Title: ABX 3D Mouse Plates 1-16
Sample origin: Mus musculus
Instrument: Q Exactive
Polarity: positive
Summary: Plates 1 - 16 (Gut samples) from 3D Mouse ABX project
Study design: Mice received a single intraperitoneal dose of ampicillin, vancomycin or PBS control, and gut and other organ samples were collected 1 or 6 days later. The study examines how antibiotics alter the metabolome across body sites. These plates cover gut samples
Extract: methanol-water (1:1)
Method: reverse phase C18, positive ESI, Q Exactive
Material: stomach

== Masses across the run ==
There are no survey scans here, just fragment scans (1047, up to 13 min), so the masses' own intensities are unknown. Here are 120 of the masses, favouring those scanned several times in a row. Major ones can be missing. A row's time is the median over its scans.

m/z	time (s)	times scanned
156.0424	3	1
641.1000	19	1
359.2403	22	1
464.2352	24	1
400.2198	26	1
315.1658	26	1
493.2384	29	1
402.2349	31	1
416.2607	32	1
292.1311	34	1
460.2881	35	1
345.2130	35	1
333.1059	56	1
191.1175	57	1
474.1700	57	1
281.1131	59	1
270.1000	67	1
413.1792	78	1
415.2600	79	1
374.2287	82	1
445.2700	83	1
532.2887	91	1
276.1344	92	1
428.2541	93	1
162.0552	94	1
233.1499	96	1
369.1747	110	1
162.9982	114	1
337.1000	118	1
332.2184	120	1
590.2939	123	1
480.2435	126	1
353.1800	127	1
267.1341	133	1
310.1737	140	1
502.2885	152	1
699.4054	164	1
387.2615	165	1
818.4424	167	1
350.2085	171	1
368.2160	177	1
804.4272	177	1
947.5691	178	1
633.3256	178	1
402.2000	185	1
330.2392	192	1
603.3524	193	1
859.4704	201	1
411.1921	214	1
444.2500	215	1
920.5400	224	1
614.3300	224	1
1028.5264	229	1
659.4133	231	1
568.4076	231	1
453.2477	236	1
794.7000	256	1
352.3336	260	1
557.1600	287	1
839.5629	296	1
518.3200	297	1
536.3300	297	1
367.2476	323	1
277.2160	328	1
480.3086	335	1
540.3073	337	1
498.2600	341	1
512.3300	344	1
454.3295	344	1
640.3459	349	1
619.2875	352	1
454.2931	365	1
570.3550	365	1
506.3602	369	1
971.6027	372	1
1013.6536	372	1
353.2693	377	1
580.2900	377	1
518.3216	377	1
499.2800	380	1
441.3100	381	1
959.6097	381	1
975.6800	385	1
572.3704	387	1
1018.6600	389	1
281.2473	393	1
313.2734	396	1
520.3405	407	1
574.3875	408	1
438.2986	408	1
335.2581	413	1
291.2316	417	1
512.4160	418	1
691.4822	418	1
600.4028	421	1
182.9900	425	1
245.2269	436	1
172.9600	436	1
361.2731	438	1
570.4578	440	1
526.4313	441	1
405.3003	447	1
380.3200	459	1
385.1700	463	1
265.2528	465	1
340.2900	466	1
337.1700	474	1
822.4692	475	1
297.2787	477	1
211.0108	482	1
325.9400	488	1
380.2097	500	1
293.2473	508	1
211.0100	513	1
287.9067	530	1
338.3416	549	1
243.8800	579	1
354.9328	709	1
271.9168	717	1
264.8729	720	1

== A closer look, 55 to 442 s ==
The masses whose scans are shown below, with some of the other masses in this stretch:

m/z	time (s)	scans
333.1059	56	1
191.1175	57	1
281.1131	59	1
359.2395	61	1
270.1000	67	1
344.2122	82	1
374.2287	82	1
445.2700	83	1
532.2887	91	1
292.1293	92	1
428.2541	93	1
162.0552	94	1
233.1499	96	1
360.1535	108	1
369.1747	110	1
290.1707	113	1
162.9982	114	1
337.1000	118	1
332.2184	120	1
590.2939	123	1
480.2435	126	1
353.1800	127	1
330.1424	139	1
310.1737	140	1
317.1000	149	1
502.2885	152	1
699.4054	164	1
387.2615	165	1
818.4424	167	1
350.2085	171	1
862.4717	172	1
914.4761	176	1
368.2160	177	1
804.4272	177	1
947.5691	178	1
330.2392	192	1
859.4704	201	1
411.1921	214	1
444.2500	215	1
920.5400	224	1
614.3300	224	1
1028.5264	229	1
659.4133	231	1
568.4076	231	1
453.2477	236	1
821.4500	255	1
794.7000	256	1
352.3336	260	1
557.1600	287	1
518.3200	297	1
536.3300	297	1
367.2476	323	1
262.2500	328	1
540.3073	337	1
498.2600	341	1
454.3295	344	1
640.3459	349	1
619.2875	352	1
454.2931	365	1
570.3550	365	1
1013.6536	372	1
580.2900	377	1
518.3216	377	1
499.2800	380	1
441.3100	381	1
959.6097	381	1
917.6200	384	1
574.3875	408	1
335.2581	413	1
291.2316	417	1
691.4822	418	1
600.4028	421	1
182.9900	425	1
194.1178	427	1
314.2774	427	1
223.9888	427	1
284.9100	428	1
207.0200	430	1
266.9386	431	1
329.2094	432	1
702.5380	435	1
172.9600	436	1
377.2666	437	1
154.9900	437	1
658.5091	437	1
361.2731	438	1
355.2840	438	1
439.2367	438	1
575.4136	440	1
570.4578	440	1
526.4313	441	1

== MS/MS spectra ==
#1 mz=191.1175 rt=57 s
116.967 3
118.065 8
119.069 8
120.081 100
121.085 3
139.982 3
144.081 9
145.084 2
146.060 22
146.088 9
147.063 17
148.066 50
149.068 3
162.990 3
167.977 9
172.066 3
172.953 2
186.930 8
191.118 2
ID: Likely formula C11H14N2O ([M+H]+, ion C11H15N2O+).
Peaks:
m/z 191.118 precursor
m/z 146.060 C9H8NO+ loss of C2H7N
m/z 144.081 C10H10N+ loss of CH5NO
m/z 120.081 C8H10N+ loss of C3H5NO
m/z 118.065 C8H8N+ loss of C3H7NO

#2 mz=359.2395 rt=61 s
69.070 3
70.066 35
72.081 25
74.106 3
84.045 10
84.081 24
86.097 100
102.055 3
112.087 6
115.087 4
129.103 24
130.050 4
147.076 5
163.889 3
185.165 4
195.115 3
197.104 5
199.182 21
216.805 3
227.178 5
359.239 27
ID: Fragments with one fitting formula: 147.076 C5H11N2O3+, 129.103 C6H13N2O+, 112.087 C5H10N3+, 86.097 C5H12N+, 84.081 C5H10N+, 84.045 C4H6NO+, 72.081 C4H10N+, 70.066 C4H8N+. Tentative formulas, best first: C15H31N6O4+ 0.10.

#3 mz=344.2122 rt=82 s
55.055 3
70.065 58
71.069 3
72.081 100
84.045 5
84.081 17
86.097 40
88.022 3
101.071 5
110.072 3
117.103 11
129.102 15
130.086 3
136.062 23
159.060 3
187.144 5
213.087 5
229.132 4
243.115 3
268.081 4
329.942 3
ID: Fragments with one fitting formula: 136.062 C5H6N5+, 129.102 C6H13N2O+, 117.103 C5H13N2O+, 86.097 C5H12N+, 84.081 C5H10N+, 84.045 C4H6NO+, 72.081 C4H10N+, 70.065 C4H8N+.

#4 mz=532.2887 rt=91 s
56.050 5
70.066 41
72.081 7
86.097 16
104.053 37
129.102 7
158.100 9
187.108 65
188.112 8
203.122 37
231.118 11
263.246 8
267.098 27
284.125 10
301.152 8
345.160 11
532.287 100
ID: Fragments with one fitting formula: 86.097 C5H12N+, 72.081 C4H10N+, 70.066 C4H8N+, 56.050 C3H6N+.

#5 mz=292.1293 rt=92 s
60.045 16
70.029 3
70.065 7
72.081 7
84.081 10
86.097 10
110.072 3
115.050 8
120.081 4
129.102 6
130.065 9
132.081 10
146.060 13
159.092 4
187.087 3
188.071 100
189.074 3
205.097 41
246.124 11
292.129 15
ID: Likely NC(CO)C(=O)NC(Cc1c[nH]c2ccccc12)C(=O)O or a close isomer (C14H17N3O4, [M+H]+).
Peaks:
m/z 292.129 precursor
m/z 246.124 C13H16N3O2+ loss of CH2O2
m/z 205.097 C11H13N2O2+ loss of C3H5NO2
m/z 188.071 C11H10NO2+
m/z 146.060 C9H8NO+
m/z 132.081 C9H10N+
m/z 130.065 C9H8N+
m/z 129.102 C6H13N2O+
m/z 115.050 C4H7N2O2+
m/z 86.097 C5H12N+
m/z 84.081 C5H10N+
m/z 72.081 C4H10N+
m/z 70.065 C4H8N+
m/z 60.045 C2H6NO+

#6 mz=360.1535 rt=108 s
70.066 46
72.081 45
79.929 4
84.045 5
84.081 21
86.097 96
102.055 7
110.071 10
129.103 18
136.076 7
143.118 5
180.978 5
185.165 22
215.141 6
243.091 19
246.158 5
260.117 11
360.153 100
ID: Fragments with one fitting formula: 136.076 C8H10NO+, 129.103 C6H13N2O+, 110.071 C5H8N3+, 102.055 C4H8NO2+, 86.097 C5H12N+, 84.081 C5H10N+, 84.045 C4H6NO+, 72.081 C4H10N+, 70.066 C4H8N+.

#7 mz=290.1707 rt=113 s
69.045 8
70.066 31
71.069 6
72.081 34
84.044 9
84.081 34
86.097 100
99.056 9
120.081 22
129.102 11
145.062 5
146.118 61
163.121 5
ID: Ion formula probably C12H24N3O5+. The call may need more than this one scan.
Peaks:
m/z 146.118 C7H16NO2+
m/z 145.062 C5H9N2O3+
m/z 129.102 C6H13N2O+
m/z 120.081 C8H10N+
m/z 99.056 C4H7N2O+
m/z 86.097 C5H12N+
m/z 84.081 C5H10N+
m/z 84.044 C4H6NO+
m/z 72.081 C4H10N+
m/z 70.066 C4H8N+
m/z 69.045 C3H5N2+

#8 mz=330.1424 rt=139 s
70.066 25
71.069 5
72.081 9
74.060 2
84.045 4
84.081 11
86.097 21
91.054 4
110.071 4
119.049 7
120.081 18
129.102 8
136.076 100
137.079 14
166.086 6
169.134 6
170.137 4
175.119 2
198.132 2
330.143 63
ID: Fragments with one fitting formula: 169.134 C9H17N2O+, 136.076 C8H10NO+, 129.102 C6H13N2O+, 120.081 C8H10N+, 86.097 C5H12N+, 84.081 C5H10N+, 72.081 C4H10N+, 70.066 C4H8N+. Tentative formulas, best first: C12H20N5O6+ 0.24; C10H25N3O7P+ 0.11.

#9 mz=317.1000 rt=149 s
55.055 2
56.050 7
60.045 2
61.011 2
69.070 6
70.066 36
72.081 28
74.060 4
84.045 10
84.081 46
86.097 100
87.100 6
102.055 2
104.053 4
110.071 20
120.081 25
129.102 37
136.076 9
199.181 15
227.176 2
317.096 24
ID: Fragments with one fitting formula: 136.076 C8H10NO+, 129.102 C6H13N2O+, 120.081 C8H10N+, 110.071 C5H8N3+, 86.097 C5H12N+, 84.081 C5H10N+, 84.045 C4H6NO+, 72.081 C4H10N+, 70.066 C4H8N+, 69.070 C5H9+, 56.050 C3H6N+.

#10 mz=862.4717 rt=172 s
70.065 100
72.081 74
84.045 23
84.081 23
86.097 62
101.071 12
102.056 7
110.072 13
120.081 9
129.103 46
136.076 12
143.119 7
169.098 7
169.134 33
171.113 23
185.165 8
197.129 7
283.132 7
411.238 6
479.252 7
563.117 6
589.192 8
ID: Fragments with one fitting formula: 171.113 C8H15N2O2+, 169.134 C9H17N2O+, 169.098 C8H13N2O2+, 136.076 C8H10NO+, 129.103 C6H13N2O+, 120.081 C8H10N+, 110.072 C5H8N3+, 102.056 C4H8NO2+, 101.071 C4H9N2O+, 86.097 C5H12N+, 84.081 C5H10N+, 84.045 C4H6NO+, 72.081 C4H10N+, 70.065 C4H8N+.

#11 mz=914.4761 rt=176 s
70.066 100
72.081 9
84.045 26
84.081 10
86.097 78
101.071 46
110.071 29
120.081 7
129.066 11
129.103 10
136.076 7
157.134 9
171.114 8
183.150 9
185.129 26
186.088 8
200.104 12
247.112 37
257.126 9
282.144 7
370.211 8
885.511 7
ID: Fragments with one fitting formula: 157.134 C8H17N2O+, 136.076 C8H10NO+, 129.103 C6H13N2O+, 129.066 C5H9N2O2+, 120.081 C8H10N+, 110.071 C5H8N3+, 101.071 C4H9N2O+, 86.097 C5H12N+, 84.081 C5H10N+, 84.045 C4H6NO+, 72.081 C4H10N+, 70.066 C4H8N+.

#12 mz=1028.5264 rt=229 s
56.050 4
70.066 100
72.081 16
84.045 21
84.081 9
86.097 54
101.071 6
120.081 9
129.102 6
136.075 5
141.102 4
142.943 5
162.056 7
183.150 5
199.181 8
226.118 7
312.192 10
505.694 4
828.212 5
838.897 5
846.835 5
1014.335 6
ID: Fragments with one fitting formula: 129.102 C6H13N2O+, 120.081 C8H10N+, 101.071 C4H9N2O+, 86.097 C5H12N+, 84.081 C5H10N+, 84.045 C4H6NO+, 72.081 C4H10N+, 70.066 C4H8N+.

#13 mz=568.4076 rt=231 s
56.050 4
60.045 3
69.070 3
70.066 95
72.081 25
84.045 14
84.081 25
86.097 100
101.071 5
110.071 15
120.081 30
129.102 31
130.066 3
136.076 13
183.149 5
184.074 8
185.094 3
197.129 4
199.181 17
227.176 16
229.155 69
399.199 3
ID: Ion formula C29H54N5O6+; adduct and structure open. This scan alone may not settle the call.
Peaks:
m/z 229.155 C11H21N2O3+
m/z 227.176 C12H23N2O2+
m/z 199.181 C11H23N2O+
m/z 183.149 C10H19N2O+
m/z 136.076 C8H10NO+
m/z 129.102 C6H13N2O+
m/z 120.081 C8H10N+
m/z 110.071 C5H8N3+
m/z 101.071 C4H9N2O+
m/z 86.097 C5H12N+
m/z 84.081 C5H10N+
m/z 84.045 C4H6NO+
m/z 72.081 C4H10N+
m/z 70.066 C4H8N+

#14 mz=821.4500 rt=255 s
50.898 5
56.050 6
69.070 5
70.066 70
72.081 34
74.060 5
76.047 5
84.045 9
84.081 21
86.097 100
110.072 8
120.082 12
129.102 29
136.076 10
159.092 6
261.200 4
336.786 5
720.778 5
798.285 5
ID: Fragments with one fitting formula: 159.092 C10H11N2+, 136.076 C8H10NO+, 129.102 C6H13N2O+, 120.082 C8H10N+, 110.072 C5H8N3+, 86.097 C5H12N+, 84.081 C5H10N+, 84.045 C4H6NO+, 72.081 C4H10N+, 70.066 C4H8N+, 56.050 C3H6N+.

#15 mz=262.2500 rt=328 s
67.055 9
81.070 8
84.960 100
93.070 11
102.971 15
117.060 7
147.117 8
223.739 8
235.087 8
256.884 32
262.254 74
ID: Unassigned.

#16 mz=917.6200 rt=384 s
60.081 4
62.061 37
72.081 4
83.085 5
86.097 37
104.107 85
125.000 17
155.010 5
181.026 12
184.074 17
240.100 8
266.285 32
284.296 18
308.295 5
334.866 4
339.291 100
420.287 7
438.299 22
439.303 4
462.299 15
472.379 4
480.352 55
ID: Fragments with one fitting formula: 104.107 C5H14NO+, 86.097 C5H12N+, 83.085 C6H11+, 62.061 C2H8NO+.

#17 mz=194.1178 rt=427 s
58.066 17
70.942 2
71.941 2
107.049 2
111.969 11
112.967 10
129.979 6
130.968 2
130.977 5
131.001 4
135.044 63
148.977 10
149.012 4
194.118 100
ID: Likely formula C11H16NO2 ([M]+, ion C11H16NO2+).
Peaks:
m/z 194.118 precursor
m/z 135.044 C8H7O2+ loss of C3H9N
m/z 58.066 C3H8N+
Ranked candidates for C11H16NO2 [M]+:
(4-carboxyphenyl)methyl-trimethylazanium, C[N+](C)(C)Cc1ccc(C(=O)O)cc1, p=0.51
not listed, p=0.49

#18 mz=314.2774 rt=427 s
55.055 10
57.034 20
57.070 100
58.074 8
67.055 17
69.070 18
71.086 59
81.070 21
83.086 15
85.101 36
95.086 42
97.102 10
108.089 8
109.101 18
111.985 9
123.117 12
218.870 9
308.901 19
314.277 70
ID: Ion formula probably C19H37O3+. The selected precursor is its M+1 isotope peak.

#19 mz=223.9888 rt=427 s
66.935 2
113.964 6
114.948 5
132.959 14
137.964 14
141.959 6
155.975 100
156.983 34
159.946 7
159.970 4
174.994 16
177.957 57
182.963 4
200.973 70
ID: Likely inorganic or metal-containing ion.

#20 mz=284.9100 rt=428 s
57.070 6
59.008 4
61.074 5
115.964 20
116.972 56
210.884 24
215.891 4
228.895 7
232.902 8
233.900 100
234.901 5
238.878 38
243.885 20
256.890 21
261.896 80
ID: Likely inorganic or metal-containing ion.

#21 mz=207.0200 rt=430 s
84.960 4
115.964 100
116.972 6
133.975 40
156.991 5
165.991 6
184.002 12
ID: Likely inorganic or metal-containing ion. This scan alone may not settle the call.

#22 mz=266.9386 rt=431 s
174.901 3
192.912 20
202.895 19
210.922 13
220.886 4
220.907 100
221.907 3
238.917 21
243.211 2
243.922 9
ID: Likely inorganic or metal-containing ion.

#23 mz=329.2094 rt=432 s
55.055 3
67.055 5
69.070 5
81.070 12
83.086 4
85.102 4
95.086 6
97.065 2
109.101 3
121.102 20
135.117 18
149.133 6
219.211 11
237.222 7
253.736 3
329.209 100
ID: Ion formula probably C19H30NaO3+. This scan alone may not settle the call.
Peaks:
m/z 329.209 precursor
m/z 237.222 C16H29O+ loss of C3HNaO2
m/z 219.211 C16H27+
m/z 149.133 C11H17+
m/z 135.117 C10H15+
m/z 121.102 C9H13+
m/z 109.101 C8H13+
m/z 97.065 C6H9O+
m/z 95.086 C7H11+
m/z 85.102 C6H13+
m/z 83.086 C6H11+
m/z 81.070 C6H9+
m/z 69.070 C5H9+
m/z 67.055 C5H7+
m/z 55.055 C4H7+

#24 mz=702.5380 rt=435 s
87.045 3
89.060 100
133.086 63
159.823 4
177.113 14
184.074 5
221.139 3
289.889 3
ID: Likely formula C35H72O12 ([M+NH4]+, ion C35H76NO12+).
Peaks:
m/z 177.113 C8H17O4+
m/z 133.086 C6H13O3+
m/z 89.060 C4H9O2+
Ranked candidates for C35H72O12 [M+NH4]+:
CCCCCCCCCCCCCOCCOCCOCCOCCOCCOCCOCCOCCOCCOCCOCCO, p=0.46
CC(C)CCCCCCCCCCOCCOCCOCCOCCOCCOCCOCCOCCOCCOCCOCCO, p=0.04
not listed, p=0.50

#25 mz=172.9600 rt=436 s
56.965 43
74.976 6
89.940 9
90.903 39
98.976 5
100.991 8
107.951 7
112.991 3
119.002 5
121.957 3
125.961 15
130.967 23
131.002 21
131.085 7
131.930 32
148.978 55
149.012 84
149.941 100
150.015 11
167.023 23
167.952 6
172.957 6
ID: Likely inorganic or metal-containing ion.

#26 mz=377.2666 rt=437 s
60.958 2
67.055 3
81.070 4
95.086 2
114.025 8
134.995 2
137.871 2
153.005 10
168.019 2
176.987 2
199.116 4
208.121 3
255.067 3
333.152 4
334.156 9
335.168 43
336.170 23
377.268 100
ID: Ion formula C21H38NaO4+; adduct and structure open. This ion alone may not settle the call.

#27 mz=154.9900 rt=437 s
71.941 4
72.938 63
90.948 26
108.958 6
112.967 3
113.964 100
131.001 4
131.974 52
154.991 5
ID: Likely inorganic or metal-containing ion.

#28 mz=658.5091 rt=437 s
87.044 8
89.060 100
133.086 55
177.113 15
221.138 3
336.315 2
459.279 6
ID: Likely formula C33H68O11 ([M+NH4]+, ion C33H72NO11+).
Peaks:
m/z 177.113 C8H17O4+
m/z 133.086 C6H13O3+
m/z 89.060 C4H9O2+
m/z 87.044 C4H7O2+
Ranked candidates for C33H68O11 [M+NH4]+:
C13-Alcohol-10-ethoxylate, CCCCCCCCCCCCCOCCOCCOCCOCCOCCOCCOCCOCCOCCOCCO, p=0.23
CCCCCCCCCCCC(C)OCCOCCOCCOCCOCCOCCOCCOCCOCCOCCO, p=0.20
CC(C)CCCCCCCCCCOCCOCCOCCOCCOCCOCCOCCOCCOCCOCCO, p=0.05
not listed, p=0.52

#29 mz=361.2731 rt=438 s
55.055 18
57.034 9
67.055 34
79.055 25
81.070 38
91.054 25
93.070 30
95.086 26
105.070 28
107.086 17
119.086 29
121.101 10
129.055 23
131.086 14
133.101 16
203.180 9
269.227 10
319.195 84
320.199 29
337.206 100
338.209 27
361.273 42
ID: Ion formula probably C23H37O3+.
Peaks:
m/z 361.273 precursor
m/z 269.227 C20H29+ loss of C3H8O3
m/z 203.180 C15H23+
m/z 133.101 C10H13+
m/z 131.086 C10H11+
m/z 129.055 C6H9O3+
m/z 121.101 C9H13+
m/z 119.086 C9H11+
m/z 107.086 C8H11+
m/z 105.070 C8H9+
m/z 95.086 C7H11+
m/z 93.070 C7H9+
m/z 91.054 C7H7+
m/z 81.070 C6H9+
m/z 79.055 C6H7+
m/z 67.055 C5H7+
m/z 57.034 C3H5O+
m/z 55.055 C4H7+

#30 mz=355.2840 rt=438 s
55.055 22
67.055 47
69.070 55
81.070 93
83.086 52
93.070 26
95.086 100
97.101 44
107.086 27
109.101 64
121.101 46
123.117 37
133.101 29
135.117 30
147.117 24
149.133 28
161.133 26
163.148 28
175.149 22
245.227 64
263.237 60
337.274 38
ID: Likely formula C21H38O4 ([M+H]+, ion C21H39O4+).
Peaks:
m/z 337.274 C21H37O3+ loss of H2O
m/z 263.237 C18H31O+ loss of C3H8O3
m/z 245.227 C18H29+
m/z 175.149 C13H19+
m/z 163.148 C12H19+
m/z 161.133 C12H17+
m/z 149.133 C11H17+
m/z 147.117 C11H15+
m/z 135.117 C10H15+
m/z 133.101 C10H13+
m/z 123.117 C9H15+
m/z 121.101 C9H13+
m/z 109.101 C8H13+
m/z 107.086 C8H11+
m/z 97.101 C7H13+
m/z 95.086 C7H11+
m/z 93.070 C7H9+
m/z 83.086 C6H11+
m/z 81.070 C6H9+
m/z 69.070 C5H9+
m/z 67.055 C5H7+
m/z 55.055 C4H7+

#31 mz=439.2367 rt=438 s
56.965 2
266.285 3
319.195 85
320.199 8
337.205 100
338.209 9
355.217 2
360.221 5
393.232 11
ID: Mass differences fit CH2O2 to 393.232. Tentative formulas, best first: C23H36ClN2O4+ 0.09.

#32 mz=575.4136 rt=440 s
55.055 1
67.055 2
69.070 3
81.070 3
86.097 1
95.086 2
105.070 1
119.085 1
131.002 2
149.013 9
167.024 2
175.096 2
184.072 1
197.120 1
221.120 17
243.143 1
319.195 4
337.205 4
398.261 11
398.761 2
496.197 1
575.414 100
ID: Ion formula C29H60NaO9+; adduct and structure open. This ion alone may not settle the call.

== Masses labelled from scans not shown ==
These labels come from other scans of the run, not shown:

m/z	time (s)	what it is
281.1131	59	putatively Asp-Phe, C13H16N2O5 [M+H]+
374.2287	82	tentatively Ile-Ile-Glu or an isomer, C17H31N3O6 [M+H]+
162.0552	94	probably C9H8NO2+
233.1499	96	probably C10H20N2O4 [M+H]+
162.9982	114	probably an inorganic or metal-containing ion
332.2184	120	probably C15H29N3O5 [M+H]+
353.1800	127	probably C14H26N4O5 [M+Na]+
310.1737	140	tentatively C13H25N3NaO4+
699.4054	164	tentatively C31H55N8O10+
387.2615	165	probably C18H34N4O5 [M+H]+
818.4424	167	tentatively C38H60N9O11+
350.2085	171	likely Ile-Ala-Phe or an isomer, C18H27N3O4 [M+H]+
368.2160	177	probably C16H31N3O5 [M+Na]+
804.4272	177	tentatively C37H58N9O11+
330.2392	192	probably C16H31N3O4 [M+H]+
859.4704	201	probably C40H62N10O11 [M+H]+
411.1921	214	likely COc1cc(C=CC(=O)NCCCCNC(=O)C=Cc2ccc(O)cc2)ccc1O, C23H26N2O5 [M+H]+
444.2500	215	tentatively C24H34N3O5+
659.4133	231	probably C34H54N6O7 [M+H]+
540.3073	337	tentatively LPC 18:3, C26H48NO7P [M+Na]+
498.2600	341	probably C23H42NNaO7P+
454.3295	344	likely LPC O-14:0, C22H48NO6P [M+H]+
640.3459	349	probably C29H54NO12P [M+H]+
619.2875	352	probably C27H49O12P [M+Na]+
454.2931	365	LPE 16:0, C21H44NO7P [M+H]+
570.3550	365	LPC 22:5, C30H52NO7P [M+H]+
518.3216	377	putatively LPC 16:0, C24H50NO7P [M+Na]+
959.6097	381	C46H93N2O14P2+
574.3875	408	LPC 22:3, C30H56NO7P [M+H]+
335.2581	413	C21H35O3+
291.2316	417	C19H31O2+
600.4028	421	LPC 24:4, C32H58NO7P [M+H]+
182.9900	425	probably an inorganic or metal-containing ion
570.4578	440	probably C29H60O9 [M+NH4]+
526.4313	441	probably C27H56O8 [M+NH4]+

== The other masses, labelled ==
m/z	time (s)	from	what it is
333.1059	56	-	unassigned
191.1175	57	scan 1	probably C11H14N2O [M+H]+
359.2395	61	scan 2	unassigned
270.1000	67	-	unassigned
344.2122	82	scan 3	unassigned
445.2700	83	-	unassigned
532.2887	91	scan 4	unassigned
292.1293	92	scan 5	likely NC(CO)C(=O)NC(Cc1c[nH]c2ccccc12)C(=O)O or an isomer, C14H17N3O4 [M+H]+
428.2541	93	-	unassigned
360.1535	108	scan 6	unassigned
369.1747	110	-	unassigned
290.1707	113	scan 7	tentatively C12H24N3O5+
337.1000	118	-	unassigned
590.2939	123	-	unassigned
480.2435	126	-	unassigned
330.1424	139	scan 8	unassigned
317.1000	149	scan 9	unassigned
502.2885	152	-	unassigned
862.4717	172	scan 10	unassigned
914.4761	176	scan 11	unassigned
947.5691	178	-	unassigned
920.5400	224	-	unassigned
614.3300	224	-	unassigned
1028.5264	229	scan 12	unassigned
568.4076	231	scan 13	probably C29H54N5O6+
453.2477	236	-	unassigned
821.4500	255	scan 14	unassigned
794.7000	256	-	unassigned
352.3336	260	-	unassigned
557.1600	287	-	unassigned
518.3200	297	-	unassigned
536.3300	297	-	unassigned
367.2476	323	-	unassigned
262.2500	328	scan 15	unassigned
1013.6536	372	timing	probably [2M+Na]+ of the molecule that gives 518.3216 (putatively LPC 16:0)
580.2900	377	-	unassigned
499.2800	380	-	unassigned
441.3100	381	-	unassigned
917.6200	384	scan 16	unassigned
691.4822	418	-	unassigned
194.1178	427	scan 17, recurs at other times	probably C11H16NO2 [M]+ (perhaps background, or a peak's tail)
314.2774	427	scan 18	perhaps an isotope peak of C19H37O3+
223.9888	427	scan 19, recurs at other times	probably an inorganic or metal-containing ion (perhaps background, or a peak's tail)
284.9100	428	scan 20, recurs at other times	probably an inorganic or metal-containing ion (perhaps background, or a peak's tail)
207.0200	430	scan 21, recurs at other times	probably an inorganic or metal-containing ion (perhaps background, or a peak's tail)
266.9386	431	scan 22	probably an inorganic or metal-containing ion
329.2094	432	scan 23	tentatively C19H30NaO3+
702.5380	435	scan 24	probably C35H72O12 [M+NH4]+
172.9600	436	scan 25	probably an inorganic or metal-containing ion
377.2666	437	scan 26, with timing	probably [M+Na]+ of the molecule that gives 355.2840 (C21H38O4)
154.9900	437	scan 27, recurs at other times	probably an inorganic or metal-containing ion (perhaps background, or a peak's tail)
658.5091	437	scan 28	probably C33H68O11 [M+NH4]+
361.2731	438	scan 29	tentatively C23H37O3+
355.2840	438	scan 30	probably C21H38O4 [M+H]+
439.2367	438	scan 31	unassigned
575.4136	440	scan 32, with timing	probably [M+Na]+ of the molecule that gives 570.4578 (C29H60O9)

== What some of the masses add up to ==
- At 377 s, 2 masses probably come from one molecule, putatively LPC 16:0 (C24H50NO7P): 518.3216 [M+Na]+ and 1013.6536 [2M+Na]+.
- At 438 s, 2 masses probably come from one molecule, C21H38O4: 355.2840 [M+H]+ and 377.2666 [M+Na]+.
- At 440 s, 2 masses probably come from one molecule, C29H60O9: 570.4578 [M+NH4]+ and 575.4136 [M+Na]+.